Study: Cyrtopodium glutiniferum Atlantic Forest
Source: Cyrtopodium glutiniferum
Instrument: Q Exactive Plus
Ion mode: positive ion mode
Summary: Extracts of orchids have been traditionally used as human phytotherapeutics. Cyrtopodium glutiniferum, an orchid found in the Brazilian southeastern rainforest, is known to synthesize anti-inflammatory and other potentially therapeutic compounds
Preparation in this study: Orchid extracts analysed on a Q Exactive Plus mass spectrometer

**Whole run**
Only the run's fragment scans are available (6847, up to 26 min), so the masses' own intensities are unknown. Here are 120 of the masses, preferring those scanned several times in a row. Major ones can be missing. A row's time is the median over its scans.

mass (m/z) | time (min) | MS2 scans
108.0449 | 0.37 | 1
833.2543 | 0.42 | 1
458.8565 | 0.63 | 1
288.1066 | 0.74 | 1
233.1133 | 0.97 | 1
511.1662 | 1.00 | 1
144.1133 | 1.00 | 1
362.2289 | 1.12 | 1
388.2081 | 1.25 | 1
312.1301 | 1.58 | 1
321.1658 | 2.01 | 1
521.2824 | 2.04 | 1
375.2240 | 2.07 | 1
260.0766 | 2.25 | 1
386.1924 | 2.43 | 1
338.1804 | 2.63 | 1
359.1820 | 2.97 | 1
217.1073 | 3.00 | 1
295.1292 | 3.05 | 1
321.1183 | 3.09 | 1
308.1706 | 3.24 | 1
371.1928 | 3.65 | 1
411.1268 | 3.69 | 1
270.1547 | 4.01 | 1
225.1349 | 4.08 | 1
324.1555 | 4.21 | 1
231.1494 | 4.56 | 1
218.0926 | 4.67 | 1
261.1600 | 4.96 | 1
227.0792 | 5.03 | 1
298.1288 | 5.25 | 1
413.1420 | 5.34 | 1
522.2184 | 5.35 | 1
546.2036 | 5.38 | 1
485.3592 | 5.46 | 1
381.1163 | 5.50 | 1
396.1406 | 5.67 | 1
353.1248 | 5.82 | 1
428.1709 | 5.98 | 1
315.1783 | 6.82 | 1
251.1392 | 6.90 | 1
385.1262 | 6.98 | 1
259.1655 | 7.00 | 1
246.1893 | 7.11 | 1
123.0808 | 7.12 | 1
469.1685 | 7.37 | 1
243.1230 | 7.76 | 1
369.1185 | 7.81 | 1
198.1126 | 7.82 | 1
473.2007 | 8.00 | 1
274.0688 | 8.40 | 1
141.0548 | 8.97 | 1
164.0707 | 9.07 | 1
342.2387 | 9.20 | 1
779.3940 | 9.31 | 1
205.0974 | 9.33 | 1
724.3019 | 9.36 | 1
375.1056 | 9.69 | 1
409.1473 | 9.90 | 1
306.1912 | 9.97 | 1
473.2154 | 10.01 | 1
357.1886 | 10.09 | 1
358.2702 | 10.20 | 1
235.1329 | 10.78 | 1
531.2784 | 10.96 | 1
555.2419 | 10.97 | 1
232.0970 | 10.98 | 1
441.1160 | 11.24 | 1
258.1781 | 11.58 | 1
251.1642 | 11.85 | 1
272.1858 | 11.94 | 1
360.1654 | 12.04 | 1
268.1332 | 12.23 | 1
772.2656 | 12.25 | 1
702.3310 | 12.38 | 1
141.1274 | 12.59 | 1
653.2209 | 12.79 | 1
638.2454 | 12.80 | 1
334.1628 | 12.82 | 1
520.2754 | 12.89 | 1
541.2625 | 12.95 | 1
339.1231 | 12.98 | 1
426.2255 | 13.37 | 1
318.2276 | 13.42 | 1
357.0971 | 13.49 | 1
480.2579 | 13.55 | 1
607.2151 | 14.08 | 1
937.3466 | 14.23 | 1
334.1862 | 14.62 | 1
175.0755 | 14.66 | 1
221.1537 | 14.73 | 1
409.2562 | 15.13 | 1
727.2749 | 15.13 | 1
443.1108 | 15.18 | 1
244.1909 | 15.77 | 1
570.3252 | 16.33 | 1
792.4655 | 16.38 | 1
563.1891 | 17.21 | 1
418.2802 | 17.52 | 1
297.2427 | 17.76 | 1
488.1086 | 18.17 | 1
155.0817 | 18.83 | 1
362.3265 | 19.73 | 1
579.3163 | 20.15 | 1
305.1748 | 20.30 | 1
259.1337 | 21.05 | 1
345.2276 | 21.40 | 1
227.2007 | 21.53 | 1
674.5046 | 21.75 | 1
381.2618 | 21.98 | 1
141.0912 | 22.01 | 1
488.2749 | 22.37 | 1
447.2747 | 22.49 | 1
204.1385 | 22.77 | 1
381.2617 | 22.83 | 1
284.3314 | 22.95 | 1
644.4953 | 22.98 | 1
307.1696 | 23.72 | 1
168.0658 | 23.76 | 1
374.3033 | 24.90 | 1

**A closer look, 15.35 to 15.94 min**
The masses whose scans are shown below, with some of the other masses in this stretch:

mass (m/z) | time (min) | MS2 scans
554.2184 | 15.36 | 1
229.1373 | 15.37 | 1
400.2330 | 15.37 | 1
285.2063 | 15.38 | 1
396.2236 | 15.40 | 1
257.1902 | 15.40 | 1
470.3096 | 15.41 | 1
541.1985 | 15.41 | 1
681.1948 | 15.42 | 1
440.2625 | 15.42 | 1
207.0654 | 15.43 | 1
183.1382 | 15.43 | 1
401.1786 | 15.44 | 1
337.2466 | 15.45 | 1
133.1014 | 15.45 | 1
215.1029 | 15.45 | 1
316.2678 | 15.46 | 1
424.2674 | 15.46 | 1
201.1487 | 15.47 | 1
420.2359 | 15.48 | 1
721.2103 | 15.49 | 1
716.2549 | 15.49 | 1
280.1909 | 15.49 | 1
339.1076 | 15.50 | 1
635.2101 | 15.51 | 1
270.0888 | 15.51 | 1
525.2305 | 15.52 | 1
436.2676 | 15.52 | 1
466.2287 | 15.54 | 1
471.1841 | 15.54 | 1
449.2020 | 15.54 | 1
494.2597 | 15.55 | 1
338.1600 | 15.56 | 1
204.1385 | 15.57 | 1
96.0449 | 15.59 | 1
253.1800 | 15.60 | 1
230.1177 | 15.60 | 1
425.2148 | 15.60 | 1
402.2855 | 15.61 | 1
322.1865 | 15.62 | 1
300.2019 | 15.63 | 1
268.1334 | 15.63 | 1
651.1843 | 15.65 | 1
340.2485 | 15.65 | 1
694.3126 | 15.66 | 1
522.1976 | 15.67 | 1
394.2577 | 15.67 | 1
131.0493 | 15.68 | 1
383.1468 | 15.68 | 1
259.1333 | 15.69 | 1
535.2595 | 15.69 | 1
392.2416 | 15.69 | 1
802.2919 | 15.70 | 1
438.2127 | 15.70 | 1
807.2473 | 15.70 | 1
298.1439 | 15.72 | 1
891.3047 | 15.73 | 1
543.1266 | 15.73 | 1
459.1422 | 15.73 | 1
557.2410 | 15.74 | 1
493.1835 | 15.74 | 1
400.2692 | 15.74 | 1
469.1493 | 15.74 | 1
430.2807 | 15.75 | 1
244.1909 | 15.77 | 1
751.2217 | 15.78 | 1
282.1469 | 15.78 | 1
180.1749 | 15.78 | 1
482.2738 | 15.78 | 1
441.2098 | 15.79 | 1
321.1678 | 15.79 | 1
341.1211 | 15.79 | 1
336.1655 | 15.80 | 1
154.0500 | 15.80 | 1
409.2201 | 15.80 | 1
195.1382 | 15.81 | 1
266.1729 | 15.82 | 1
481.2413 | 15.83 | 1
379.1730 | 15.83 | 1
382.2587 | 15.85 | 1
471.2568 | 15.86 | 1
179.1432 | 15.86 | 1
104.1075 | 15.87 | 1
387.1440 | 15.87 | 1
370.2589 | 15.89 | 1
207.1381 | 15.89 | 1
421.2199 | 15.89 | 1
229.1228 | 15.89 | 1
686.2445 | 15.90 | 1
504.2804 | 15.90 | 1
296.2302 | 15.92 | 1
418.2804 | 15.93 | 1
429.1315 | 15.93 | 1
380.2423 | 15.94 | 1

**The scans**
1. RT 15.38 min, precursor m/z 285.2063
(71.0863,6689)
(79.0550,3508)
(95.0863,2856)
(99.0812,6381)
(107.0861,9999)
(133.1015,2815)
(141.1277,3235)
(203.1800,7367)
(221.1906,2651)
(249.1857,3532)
Ion C16H29O4+, likely [M+H]+ of C16H28O4; structure open. Estimated probability 0.81.
Peak formulas, by exact mass: 71.0863 = C5H11+; 79.0550 = C6H7+; 95.0863 = C7H11+ loss of C9H18O4; 99.0812 = C6H11O+ loss of C10H18O3; 107.0861 = C8H11+ loss of C8H18O4; 133.1015 = C10H13+; 141.1277 = C9H17O+ loss of C7H12O3; 203.1800 = C15H23+; 221.1906 = C15H25O+ loss of CH2O2 + H2O; 249.1857 = C16H25O2+ loss of 2 H2O

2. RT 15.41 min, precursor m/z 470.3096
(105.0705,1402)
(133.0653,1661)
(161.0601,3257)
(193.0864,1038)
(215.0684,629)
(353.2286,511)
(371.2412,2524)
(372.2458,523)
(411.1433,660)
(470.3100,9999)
Ion formula probably C23H45NNaO7+. Estimated probability 0.75.
Peak formulas, by exact mass: 105.0705 = C8H9+; 133.0653 = C9H9O+; 161.0601 = C10H9O2+; 193.0864 = C11H13O3+; 371.2412 = C18H36NaO6+ loss of C5H9NO; 470.3100 = precursor

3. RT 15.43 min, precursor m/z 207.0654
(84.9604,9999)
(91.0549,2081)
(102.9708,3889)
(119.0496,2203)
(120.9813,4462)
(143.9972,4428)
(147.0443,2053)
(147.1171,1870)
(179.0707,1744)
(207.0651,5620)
Ion formula C11H11O4+; adduct and structure open. Much of the strong signal is not assigned to this ion.

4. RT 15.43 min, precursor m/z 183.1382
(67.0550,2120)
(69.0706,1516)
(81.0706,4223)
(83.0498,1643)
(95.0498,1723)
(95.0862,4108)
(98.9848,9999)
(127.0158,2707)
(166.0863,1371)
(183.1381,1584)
Ion formula C11H19O2+; adduct and structure open. Estimated probability 1.00.
Peak formulas, by exact mass: 67.0550 = C5H7+ loss of C6H12O2; 69.0706 = C5H9+ loss of C6H10O2; 81.0706 = C6H9+ loss of C5H10O2; 83.0498 = C5H7O+ loss of C6H12O; 95.0498 = C6H7O+ loss of C5H12O; 95.0862 = C7H11+ loss of C4H8O2; 183.1381 = precursor

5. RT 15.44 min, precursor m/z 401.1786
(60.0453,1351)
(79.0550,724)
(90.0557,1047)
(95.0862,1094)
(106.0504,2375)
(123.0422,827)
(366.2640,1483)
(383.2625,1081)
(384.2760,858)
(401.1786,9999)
Ion formula C17H30NaO9+; adduct and structure open. Another ion of the same compound would help confirm this.

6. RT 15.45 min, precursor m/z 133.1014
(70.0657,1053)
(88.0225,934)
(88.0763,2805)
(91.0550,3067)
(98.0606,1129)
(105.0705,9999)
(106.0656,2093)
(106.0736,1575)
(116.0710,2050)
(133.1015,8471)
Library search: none. No confident formula. Mass differences fit C2H4 to 105.0705, C3H6 to 91.0550. Low-mass fragments fit 105.0705 C8H9+, 91.0550 C7H7+.

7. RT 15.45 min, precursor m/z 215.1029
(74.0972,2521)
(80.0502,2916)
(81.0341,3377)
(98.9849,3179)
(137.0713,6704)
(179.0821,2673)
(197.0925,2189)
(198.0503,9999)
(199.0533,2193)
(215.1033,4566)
Ion C9H15N2O4+, likely [M+H]+ of C9H14N2O4; structure open. Estimated probability 0.95. Likely class: Diazines.
Candidates for C9H14N2O4 [M+H]+, with the chance of each: 1-(5-methylpyrazin-2-yl)butane-1,2,3,4-tetrol, Cc1cnc(C(O)C(O)C(O)CO)cn1, p=0.07; 1-(6-methylpyrazin-2-yl)butane-1,2,3,4-tetrol, Cc1cncc(C(O)C(O)C(O)CO)n1, p=0.07; other, p=0.86
Peak formulas, by exact mass: 74.0972 = C4H12N+ loss of C5H3NO4; 80.0502 = C5H6N+ loss of C4H9NO4; 81.0341 = C5H5O+ loss of C4H10N2O3; 137.0713 = C7H9N2O+ loss of C2H6O3; 179.0821 = C9H11N2O2+ loss of 2 H2O; 197.0925 = C9H13N2O3+ loss of H2O; 215.1033 = precursor

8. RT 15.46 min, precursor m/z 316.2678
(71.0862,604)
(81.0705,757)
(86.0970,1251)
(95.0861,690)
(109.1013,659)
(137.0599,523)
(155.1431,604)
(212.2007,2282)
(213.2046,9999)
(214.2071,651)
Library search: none. No confident formula. Low-mass fragments fit 109.1013 C8H13+, 95.0861 C7H11+, 86.0970 C5H12N+, 81.0705 C6H9+, 71.0862 C5H11+.

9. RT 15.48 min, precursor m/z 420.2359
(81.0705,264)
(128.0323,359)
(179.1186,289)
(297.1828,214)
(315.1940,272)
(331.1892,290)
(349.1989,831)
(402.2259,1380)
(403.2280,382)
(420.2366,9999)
Ion C21H35NNaO6+, likely [M+Na]+ of C21H35NO6; structure open. Estimated probability 0.96.
Peak formulas, by exact mass: 81.0705 = C6H9+; 128.0323 = C3H7NNaO3+; 297.1828 = C18H26NaO2+ loss of C3H9NO4; 315.1940 = C18H28NaO3+ loss of C3H7NO3; 331.1892 = C18H28NaO4+ loss of C3H7NO2; 402.2259 = C21H33NNaO5+ loss of H2O; 420.2366 = precursor

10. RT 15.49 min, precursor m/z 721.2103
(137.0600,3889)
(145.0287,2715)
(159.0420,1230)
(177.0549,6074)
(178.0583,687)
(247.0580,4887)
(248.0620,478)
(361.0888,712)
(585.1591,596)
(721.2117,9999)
Ion C35H38NaO15+, likely [M+Na]+ of C35H38O15; structure open. Another ion of the same compound would help confirm this. Estimated probability 0.91.
Peak formulas, by exact mass: 137.0600 = C8H9O2+; 145.0287 = C9H5O2+; 159.0420 = C8H8NaO2+; 177.0549 = C10H9O3+; 247.0580 = C11H12NaO5+; 585.1591 = C27H30NaO13+ loss of C8H8O2; 721.2117 = precursor

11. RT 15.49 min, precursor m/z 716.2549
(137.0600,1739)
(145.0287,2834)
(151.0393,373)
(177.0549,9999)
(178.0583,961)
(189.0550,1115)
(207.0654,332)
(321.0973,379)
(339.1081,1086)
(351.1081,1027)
Comes out with scan 10, and the two masses fit one molecule, C35H38O15, as [M+Na]+ there and [M+NH4]+ here. The ion is then C35H42NO15+.
Peak formulas, by exact mass: 137.0600 = C8H9O2+; 145.0287 = C9H5O2+; 177.0549 = C10H9O3+; 189.0550 = C11H9O3+; 339.1081 = C16H19O8+; 351.1081 = C17H19O8+

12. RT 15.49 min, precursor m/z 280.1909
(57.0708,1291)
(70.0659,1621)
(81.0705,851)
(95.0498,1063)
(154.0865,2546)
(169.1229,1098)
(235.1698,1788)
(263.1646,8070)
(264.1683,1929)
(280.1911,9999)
Ion C16H26NO3+, likely [M+H]+ of C16H25NO3; structure open. Estimated probability 0.83.
Candidates for C16H25NO3 [M+H]+, with the chance of each: CCCCCCCc1cc(O)c(C2CCCN2)c(=O)o1 (in silico), p=0.10; CCCCCCCC1=CC(=O)C2C(=O)NCCCC2O1 (in silico), p=0.03; other, p=0.87
Peak formulas, by exact mass: 57.0708 = C4H9+; 70.0659 = C4H8N+; 81.0705 = C6H9+ loss of C10H17NO3; 95.0498 = C6H7O+ loss of C10H19NO2; 154.0865 = C8H12NO2+ loss of C8H14O; 169.1229 = C10H17O2+ loss of C6H9NO; 235.1698 = C15H23O2+ loss of CH3NO; 263.1646 = C16H23O3+ loss of NH3; 280.1911 = precursor

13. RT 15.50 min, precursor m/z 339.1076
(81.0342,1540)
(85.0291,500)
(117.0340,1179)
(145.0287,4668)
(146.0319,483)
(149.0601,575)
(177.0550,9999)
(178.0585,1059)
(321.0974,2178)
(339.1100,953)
Ion formula C16H19O8+; adduct and structure open. Estimated probability 1.00. Likely class: Cinnamic acids and derivatives.
Peak formulas, by exact mass: 81.0342 = C5H5O+; 85.0291 = C4H5O2+; 117.0340 = C8H5O+; 145.0287 = C9H5O2+ loss of C7H14O6; 149.0601 = C9H9O2+ loss of C7H10O6; 177.0550 = C10H9O3+ loss of C6H10O5; 321.0974 = C16H17O7+ loss of H2O; 339.1100 = precursor

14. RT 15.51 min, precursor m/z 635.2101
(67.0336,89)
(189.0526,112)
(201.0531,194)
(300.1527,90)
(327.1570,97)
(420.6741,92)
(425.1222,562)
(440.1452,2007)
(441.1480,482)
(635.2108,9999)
Ion C32H36NaO12+, likely [M+Na]+ of C32H36O12; structure open. Estimated probability 0.97. Likely class: Furanoid lignans.
Peak formulas, by exact mass: 189.0526 = C9H10NaO3+; 201.0531 = C10H10NaO3+; 425.1222 = C21H22NaO8+; 440.1452 = C22H25NaO8+•; 635.2108 = precursor

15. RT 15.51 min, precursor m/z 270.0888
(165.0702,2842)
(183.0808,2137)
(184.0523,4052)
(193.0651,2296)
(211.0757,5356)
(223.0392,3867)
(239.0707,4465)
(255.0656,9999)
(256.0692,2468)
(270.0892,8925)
Likely calcium adduct ion: CaC10H18N2O4+. Estimated probability 0.77.

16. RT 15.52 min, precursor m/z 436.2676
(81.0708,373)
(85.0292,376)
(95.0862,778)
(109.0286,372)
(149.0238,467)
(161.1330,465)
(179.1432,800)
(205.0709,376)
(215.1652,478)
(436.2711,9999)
Ion formula C22H39NNaO6+; adduct and structure open. Another ion of the same compound would help confirm this. Estimated probability 0.92.
Peak formulas, by exact mass: 81.0708 = C6H9+; 85.0292 = C4H5O2+; 95.0862 = C7H11+; 109.0286 = C6H5O2+; 149.0238 = C8H5O3+; 161.1330 = C12H17+; 179.1432 = C12H19O+; 205.0709 = C8H13O6+; 215.1652 = C12H23O3+; 436.2711 = precursor

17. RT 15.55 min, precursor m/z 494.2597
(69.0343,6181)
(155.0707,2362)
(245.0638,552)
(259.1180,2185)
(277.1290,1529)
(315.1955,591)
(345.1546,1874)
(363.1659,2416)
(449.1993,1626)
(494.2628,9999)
Ion C22H40NO11+, likely [M+NH4]+ of C22H36O11; structure open. Estimated probability 0.89.
Candidates for C22H36O11 [M+NH4]+, with the chance of each: CCOC(=O)CC(C)OC(=O)CC(C)OC(=O)CC(C)OC(=O)CC(C)OC(=O)CC(C)O (in silico), p=0.22; other, p=0.78
Peak formulas, by exact mass: 69.0343 = C4H5O+; 155.0707 = C8H11O3+; 259.1180 = C12H19O6+; 277.1290 = C12H21O7+; 363.1659 = C16H27O9+ loss of C6H13NO2; 494.2628 = precursor

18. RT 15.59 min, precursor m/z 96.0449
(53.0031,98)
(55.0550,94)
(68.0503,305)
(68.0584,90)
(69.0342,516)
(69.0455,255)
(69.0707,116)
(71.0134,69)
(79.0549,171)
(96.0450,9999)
Ion formula probably C5H6NO+. Estimated probability 0.57.
Peak formulas, by exact mass: 53.0031 = C3HO+ loss of C2H5N; 68.0503 = C4H6N+ loss of CO; 69.0342 = C4H5O+ loss of HCN; 96.0450 = precursor

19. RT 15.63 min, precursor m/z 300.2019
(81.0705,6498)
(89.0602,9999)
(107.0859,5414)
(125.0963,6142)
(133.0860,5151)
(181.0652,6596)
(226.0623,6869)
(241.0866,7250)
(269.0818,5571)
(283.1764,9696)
Ion formula probably C12H30NO7+. Estimated probability 0.69.
Candidates for C12H26O7 [M+NH4]+, with the chance of each: Hexaethylene glycol, OCCOCCOCCOCCOCCOCCO, p=0.25; other, p=0.75
Peak formulas, by exact mass: 81.0705 = C6H9+; 89.0602 = C4H9O2+; 107.0859 = C8H11+; 125.0963 = C8H13O+; 133.0860 = C6H13O3+; 283.1764 = C12H27O7+ loss of NH3

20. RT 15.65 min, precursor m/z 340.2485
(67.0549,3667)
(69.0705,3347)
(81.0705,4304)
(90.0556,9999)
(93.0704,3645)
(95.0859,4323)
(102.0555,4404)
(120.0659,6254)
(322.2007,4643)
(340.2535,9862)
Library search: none. No confident formula. Low-mass fragments fit 120.0659 C4H10NO3+, 102.0555 C4H8NO2+, 95.0859 C7H11+, 93.0704 C7H9+, 90.0556 C3H8NO2+, 81.0705 C6H9+, 69.0705 C5H9+, 67.0549 C5H7+.

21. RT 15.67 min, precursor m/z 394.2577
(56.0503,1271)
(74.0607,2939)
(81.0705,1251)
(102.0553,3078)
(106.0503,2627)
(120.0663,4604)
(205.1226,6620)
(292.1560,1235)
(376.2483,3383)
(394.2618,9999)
Ion formula probably C22H36NO5+. Estimated probability 0.77.
Peak formulas, by exact mass: 56.0503 = C3H6N+; 74.0607 = C3H8NO+; 81.0705 = C6H9+; 102.0553 = C4H8NO2+; 106.0503 = C3H8NO3+; 120.0663 = C4H10NO3+; 205.1226 = C13H17O2+ loss of C9H19NO3; 292.1560 = C16H22NO4+ loss of C6H14O; 394.2618 = precursor

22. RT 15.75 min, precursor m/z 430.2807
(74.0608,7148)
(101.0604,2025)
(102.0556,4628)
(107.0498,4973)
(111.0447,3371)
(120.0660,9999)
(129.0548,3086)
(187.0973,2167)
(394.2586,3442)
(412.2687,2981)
Ion C22H40NO7+, likely [M+H]+ of C22H39NO7; structure open. Estimated probability 0.83.
Peak formulas, by exact mass: 74.0608 = C3H8NO+; 101.0604 = C5H9O2+; 102.0556 = C4H8NO2+; 107.0498 = C7H7O+; 111.0447 = C6H7O2+; 120.0660 = C4H10NO3+; 129.0548 = C6H9O3+; 187.0973 = C9H15O4+

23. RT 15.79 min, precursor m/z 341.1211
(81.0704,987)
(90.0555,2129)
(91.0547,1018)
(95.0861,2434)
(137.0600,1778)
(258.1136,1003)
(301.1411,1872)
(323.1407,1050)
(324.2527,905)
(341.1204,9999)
Ion formula probably C14H22NaO8+. Another ion of the same compound would help confirm this. Estimated probability 0.70.
Peak formulas, by exact mass: 81.0704 = C6H9+; 91.0547 = C7H7+; 95.0861 = C7H11+; 137.0600 = C8H9O2+; 341.1204 = precursor

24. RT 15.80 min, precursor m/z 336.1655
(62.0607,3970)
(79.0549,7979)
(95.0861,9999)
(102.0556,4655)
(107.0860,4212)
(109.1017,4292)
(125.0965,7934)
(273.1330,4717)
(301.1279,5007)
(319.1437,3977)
Ion formula probably C14H26NO8+. Estimated probability 0.71.
Peak formulas, by exact mass: 79.0549 = C6H7+; 95.0861 = C7H11+; 107.0860 = C8H11+; 109.1017 = C8H13+; 125.0965 = C8H13O+

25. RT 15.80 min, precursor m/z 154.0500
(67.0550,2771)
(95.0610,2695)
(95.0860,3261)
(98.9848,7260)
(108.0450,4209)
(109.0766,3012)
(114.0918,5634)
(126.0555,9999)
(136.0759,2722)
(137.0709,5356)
Ion C7H8NO3+, likely [M+H]+ of C7H7NO3; structure open. Much of the strong signal is not assigned to this ion.

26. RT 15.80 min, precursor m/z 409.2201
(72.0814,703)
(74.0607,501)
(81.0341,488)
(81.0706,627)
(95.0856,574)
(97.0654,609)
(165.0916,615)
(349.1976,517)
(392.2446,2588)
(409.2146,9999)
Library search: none. No confident formula. Low-mass fragments fit 97.0654 C6H9O+, 95.0856 C7H11+, 81.0706 C6H9+, 81.0341 C5H5O+, 74.0607 C3H8NO+, 72.0814 C4H10N+.

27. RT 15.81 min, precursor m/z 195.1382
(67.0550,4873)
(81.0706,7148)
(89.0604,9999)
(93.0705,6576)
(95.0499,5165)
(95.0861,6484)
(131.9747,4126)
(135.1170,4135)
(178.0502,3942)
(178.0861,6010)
Ion formula C12H19O2+; adduct and structure open. May be an in-source fragment. Estimated probability 1.00.
Peak formulas, by exact mass: 67.0550 = C5H7+ loss of C7H12O2; 81.0706 = C6H9+ loss of C6H10O2; 93.0705 = C7H9+ loss of C5H10O2; 95.0499 = C6H7O+ loss of C6H12O; 95.0861 = C7H11+ loss of C5H8O2; 135.1170 = C10H15+ loss of C2H4O2

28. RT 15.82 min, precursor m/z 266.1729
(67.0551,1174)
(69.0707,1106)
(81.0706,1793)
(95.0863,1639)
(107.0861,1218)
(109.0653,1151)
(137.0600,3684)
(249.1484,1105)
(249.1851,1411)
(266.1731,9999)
Ion formula probably C13H25NNaO3+. Another ion of the same compound would help confirm this. Estimated probability 0.76.
Peak formulas, by exact mass: 67.0551 = C5H7+ loss of C8H18NNaO3; 69.0707 = C5H9+ loss of C8H16NNaO3; 81.0706 = C6H9+ loss of C7H16NNaO3; 95.0863 = C7H11+ loss of C6H14NNaO3; 107.0861 = C8H11+; 109.0653 = C7H9O+; 137.0600 = C8H9O2+; 266.1731 = precursor

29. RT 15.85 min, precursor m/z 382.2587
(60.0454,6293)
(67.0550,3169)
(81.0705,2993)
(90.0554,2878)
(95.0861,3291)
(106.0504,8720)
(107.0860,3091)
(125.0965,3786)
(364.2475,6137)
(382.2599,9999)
Ion C21H36NO5+, likely [M+H]+ of C21H35NO5; structure open. Estimated probability 0.81. Likely class: Carboxylic acids and derivatives.
Peak formulas, by exact mass: 60.0454 = C2H6NO+; 67.0550 = C5H7+; 81.0705 = C6H9+; 90.0554 = C3H8NO2+; 95.0861 = C7H11+; 106.0504 = C3H8NO3+; 107.0860 = C8H11+; 125.0965 = C8H13O+; 382.2599 = precursor

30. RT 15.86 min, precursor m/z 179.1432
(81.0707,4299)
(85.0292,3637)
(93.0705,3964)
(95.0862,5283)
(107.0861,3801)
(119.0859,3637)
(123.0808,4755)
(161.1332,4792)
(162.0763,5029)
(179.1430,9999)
Ion C12H19O+, likely [M+H]+ of C12H18O; structure open. Estimated probability 0.84.
Peak formulas, by exact mass: 81.0707 = C6H9+ loss of C6H10O; 93.0705 = C7H9+ loss of C5H10O; 95.0862 = C7H11+ loss of C5H8O; 107.0861 = C8H11+ loss of C4H8O; 119.0859 = C9H11+ loss of C3H8O; 123.0808 = C8H11O+ loss of C4H8; 161.1332 = C12H17+ loss of H2O; 179.1430 = precursor

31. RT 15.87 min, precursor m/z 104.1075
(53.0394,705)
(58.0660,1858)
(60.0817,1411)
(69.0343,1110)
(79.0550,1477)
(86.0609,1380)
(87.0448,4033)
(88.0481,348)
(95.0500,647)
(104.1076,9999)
Ion formula C5H14NO+; adduct and structure open.

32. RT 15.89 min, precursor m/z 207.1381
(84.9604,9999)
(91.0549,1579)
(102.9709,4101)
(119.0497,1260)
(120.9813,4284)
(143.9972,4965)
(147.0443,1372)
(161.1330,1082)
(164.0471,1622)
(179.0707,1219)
Ion formula C13H19O2+; adduct and structure open. Much of the strong signal is not assigned to this ion.

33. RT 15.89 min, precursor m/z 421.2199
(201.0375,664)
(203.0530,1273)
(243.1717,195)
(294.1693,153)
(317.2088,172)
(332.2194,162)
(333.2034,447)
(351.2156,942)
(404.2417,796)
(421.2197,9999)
Ion C21H34NaO7+, likely [M+Na]+ of C21H34O7; structure open. Estimated probability 0.96.
Peak formulas, by exact mass: 201.0375 = C6H10NaO6+; 203.0530 = C6H12NaO6+; 351.2156 = C18H32NaO5+ loss of C3H2O2; 421.2197 = precursor

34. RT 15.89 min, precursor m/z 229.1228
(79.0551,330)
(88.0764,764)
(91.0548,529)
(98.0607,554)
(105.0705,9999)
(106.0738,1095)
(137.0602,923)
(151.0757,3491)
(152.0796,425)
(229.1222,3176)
Ion C15H17O2+, likely [M+H]+ of C15H16O2; structure open. Estimated probability 0.99. Likely class: Stilbenes.
Candidates for C15H16O2 [M+H]+, with the chance of each: COc1cc(O)cc(CCc2ccccc2)c1, p=0.29; other, p=0.71
Peak formulas, by exact mass: 91.0548 = C7H7+ loss of C8H10O2; 105.0705 = C8H9+ loss of C7H8O2; 137.0602 = C8H9O2+ loss of C7H8; 151.0757 = C9H11O2+ loss of C6H6; 229.1222 = precursor

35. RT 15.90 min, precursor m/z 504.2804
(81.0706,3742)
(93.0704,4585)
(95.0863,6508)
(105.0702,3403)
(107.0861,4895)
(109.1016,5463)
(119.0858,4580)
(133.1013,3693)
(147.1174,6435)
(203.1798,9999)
Ion C24H42NO10+, likely [M+NH4]+ of C24H38O10; structure open. Estimated probability 0.97.
Peak formulas, by exact mass: 81.0706 = C6H9+; 93.0704 = C7H9+; 95.0863 = C7H11+; 105.0702 = C8H9+; 107.0861 = C8H11+; 109.1016 = C8H13+; 119.0858 = C9H11+; 133.1013 = C10H13+; 147.1174 = C11H15+; 203.1798 = C15H23+

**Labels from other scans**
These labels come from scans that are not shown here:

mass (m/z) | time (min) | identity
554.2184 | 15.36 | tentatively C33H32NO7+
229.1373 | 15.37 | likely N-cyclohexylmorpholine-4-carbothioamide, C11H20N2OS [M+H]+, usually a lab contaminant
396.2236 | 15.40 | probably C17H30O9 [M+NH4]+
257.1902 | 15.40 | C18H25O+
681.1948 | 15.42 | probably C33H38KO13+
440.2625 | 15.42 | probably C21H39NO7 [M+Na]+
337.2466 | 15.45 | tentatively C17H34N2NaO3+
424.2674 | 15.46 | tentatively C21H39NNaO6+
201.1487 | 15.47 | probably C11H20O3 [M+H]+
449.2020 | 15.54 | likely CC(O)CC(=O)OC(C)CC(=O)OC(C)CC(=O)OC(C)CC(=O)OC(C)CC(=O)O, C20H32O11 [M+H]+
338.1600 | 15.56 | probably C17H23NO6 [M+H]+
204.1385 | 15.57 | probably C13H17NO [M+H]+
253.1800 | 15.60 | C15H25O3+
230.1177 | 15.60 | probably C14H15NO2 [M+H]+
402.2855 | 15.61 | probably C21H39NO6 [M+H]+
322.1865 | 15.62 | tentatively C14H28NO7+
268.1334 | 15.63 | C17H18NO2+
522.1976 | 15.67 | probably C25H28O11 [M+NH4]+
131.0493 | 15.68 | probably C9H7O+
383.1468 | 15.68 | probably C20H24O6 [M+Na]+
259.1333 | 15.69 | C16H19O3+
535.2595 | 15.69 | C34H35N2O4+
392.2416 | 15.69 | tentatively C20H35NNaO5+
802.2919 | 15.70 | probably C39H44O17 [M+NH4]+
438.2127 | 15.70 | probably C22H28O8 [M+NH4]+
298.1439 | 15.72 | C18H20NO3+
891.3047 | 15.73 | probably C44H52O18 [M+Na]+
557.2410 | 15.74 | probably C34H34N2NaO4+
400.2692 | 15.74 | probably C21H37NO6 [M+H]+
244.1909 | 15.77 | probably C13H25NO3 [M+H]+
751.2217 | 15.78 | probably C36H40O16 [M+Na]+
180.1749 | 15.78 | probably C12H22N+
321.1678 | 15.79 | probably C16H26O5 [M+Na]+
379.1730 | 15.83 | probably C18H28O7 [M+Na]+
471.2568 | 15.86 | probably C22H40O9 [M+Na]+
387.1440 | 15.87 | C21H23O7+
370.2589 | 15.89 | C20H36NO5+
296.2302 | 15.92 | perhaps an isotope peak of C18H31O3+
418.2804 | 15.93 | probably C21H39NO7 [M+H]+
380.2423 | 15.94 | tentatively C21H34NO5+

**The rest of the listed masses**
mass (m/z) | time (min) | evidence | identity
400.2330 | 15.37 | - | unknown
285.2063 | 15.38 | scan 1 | probably C16H28O4 [M+H]+
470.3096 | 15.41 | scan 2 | tentatively C23H45NNaO7+
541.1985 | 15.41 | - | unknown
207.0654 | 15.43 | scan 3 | probably C11H11O4+ (the spectrum may be mixed)
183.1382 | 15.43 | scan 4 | C11H19O2+
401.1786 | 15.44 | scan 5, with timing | probably [M+Na]+ of the molecule that gives 396.2236 (C17H30O9)
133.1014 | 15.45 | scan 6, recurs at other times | unknown (perhaps background, or a peak's tail)
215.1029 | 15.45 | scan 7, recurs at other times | probably C9H14N2O4 [M+H]+ (perhaps background, or a peak's tail)
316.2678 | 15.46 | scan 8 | unknown
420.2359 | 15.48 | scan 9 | probably C21H35NO6 [M+Na]+
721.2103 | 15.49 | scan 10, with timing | probably [M+Na]+ of the molecule that gives 716.2549 (C35H38O15)
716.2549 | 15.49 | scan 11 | probably C35H38O15 [M+NH4]+
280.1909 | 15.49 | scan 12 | probably C16H25NO3 [M+H]+
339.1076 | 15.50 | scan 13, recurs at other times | C16H19O8+ (perhaps background, or a peak's tail)
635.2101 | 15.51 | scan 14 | probably C32H36O12 [M+Na]+
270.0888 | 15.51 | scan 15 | probably a calcium adduct ion
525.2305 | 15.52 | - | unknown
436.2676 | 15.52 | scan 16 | probably C22H39NNaO6+
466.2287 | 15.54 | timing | probably [M+NH4]+ of the molecule that gives 449.2020 (C20H32O11)
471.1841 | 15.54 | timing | probably [M+Na]+ of the molecule that gives 449.2020 (C20H32O11)
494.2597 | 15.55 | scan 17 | probably C22H36O11 [M+NH4]+
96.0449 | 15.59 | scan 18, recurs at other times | tentatively C5H6NO+ (perhaps background, or a peak's tail)
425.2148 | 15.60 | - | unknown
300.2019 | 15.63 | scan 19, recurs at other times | tentatively C12H30NO7+ (perhaps background, or a peak's tail)
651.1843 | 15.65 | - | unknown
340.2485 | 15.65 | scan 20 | unknown
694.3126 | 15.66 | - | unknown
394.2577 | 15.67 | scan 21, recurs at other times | tentatively C22H36NO5+ (perhaps background, or a peak's tail)
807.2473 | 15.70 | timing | probably [M+Na]+ of the molecule that gives 802.2919 (C39H44O17)
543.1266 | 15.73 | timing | probably [M+K]+ of the molecule that gives 522.1976 (C25H28O11)
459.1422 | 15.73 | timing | probably [M+K]+ of the molecule that gives 438.2127 (C22H28O8)
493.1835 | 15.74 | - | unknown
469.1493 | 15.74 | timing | probably [M+H-2H2O]+ of the molecule that gives 522.1976 (C25H28O11)
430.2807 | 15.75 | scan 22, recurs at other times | probably C22H39NO7 [M+H]+ (perhaps background, or a peak's tail)
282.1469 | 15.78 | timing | probably [M+K]+ of the molecule that gives 244.1909 (C13H25NO3)
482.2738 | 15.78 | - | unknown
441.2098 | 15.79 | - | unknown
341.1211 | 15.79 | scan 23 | tentatively C14H22NaO8+
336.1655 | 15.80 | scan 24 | tentatively C14H26NO8+
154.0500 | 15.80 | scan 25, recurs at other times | probably C7H7NO3 [M+H]+ (the spectrum may be mixed) (perhaps background, or a peak's tail)
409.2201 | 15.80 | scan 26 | unknown
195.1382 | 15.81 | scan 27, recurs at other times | C12H19O2+ (perhaps background, or a peak's tail)
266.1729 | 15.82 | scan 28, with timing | probably [M+Na]+ of the molecule that gives 244.1909 (C13H25NO3)
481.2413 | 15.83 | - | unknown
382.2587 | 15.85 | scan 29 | probably C21H35NO5 [M+H]+
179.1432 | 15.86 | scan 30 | probably C12H18O [M+H]+
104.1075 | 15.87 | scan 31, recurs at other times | probably C5H14NO+ (perhaps background, or a peak's tail)
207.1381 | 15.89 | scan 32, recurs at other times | probably C13H19O2+ (the spectrum may be mixed) (perhaps background, or a peak's tail)
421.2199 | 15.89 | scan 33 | probably C21H34O7 [M+Na]+
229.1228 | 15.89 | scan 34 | probably C15H16O2 [M+H]+
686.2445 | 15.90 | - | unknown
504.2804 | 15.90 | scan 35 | probably C24H38O10 [M+NH4]+
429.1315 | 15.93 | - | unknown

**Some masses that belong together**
- At 15.40 min, 2 masses probably come from one molecule, C17H30O9: 396.2236 [M+NH4]+ and 401.1786 [M+Na]+.
- At 15.49 min, 2 masses probably come from one molecule, C35H38O15: 716.2549 [M+NH4]+ and 721.2103 [M+Na]+.
- At 15.54 min, 3 masses probably come from one molecule, likely CC(O)CC(=O)OC(C)CC(=O)OC(C)CC(=O)OC(C)CC(=O)OC(C)CC(=O)O (C20H32O11): 449.2020 [M+H]+, 471.1841 [M+Na]+ and 466.2287 [M+NH4]+.
- At 15.67 min, 3 masses probably come from one molecule, C25H28O11: 522.1976 [M+NH4]+, 543.1266 [M+K]+ and 469.1493 [M+H-2H2O]+.
- At 15.70 min, 2 masses probably come from one molecule, C39H44O17: 802.2919 [M+NH4]+ and 807.2473 [M+Na]+.
- At 15.70 min, 2 masses probably come from one molecule, C22H28O8: 438.2127 [M+NH4]+ and 459.1422 [M+K]+.
- At 15.77 min, 3 masses probably come from one molecule, C13H25NO3: 244.1909 [M+H]+, 266.1729 [M+Na]+ and 282.1469 [M+K]+.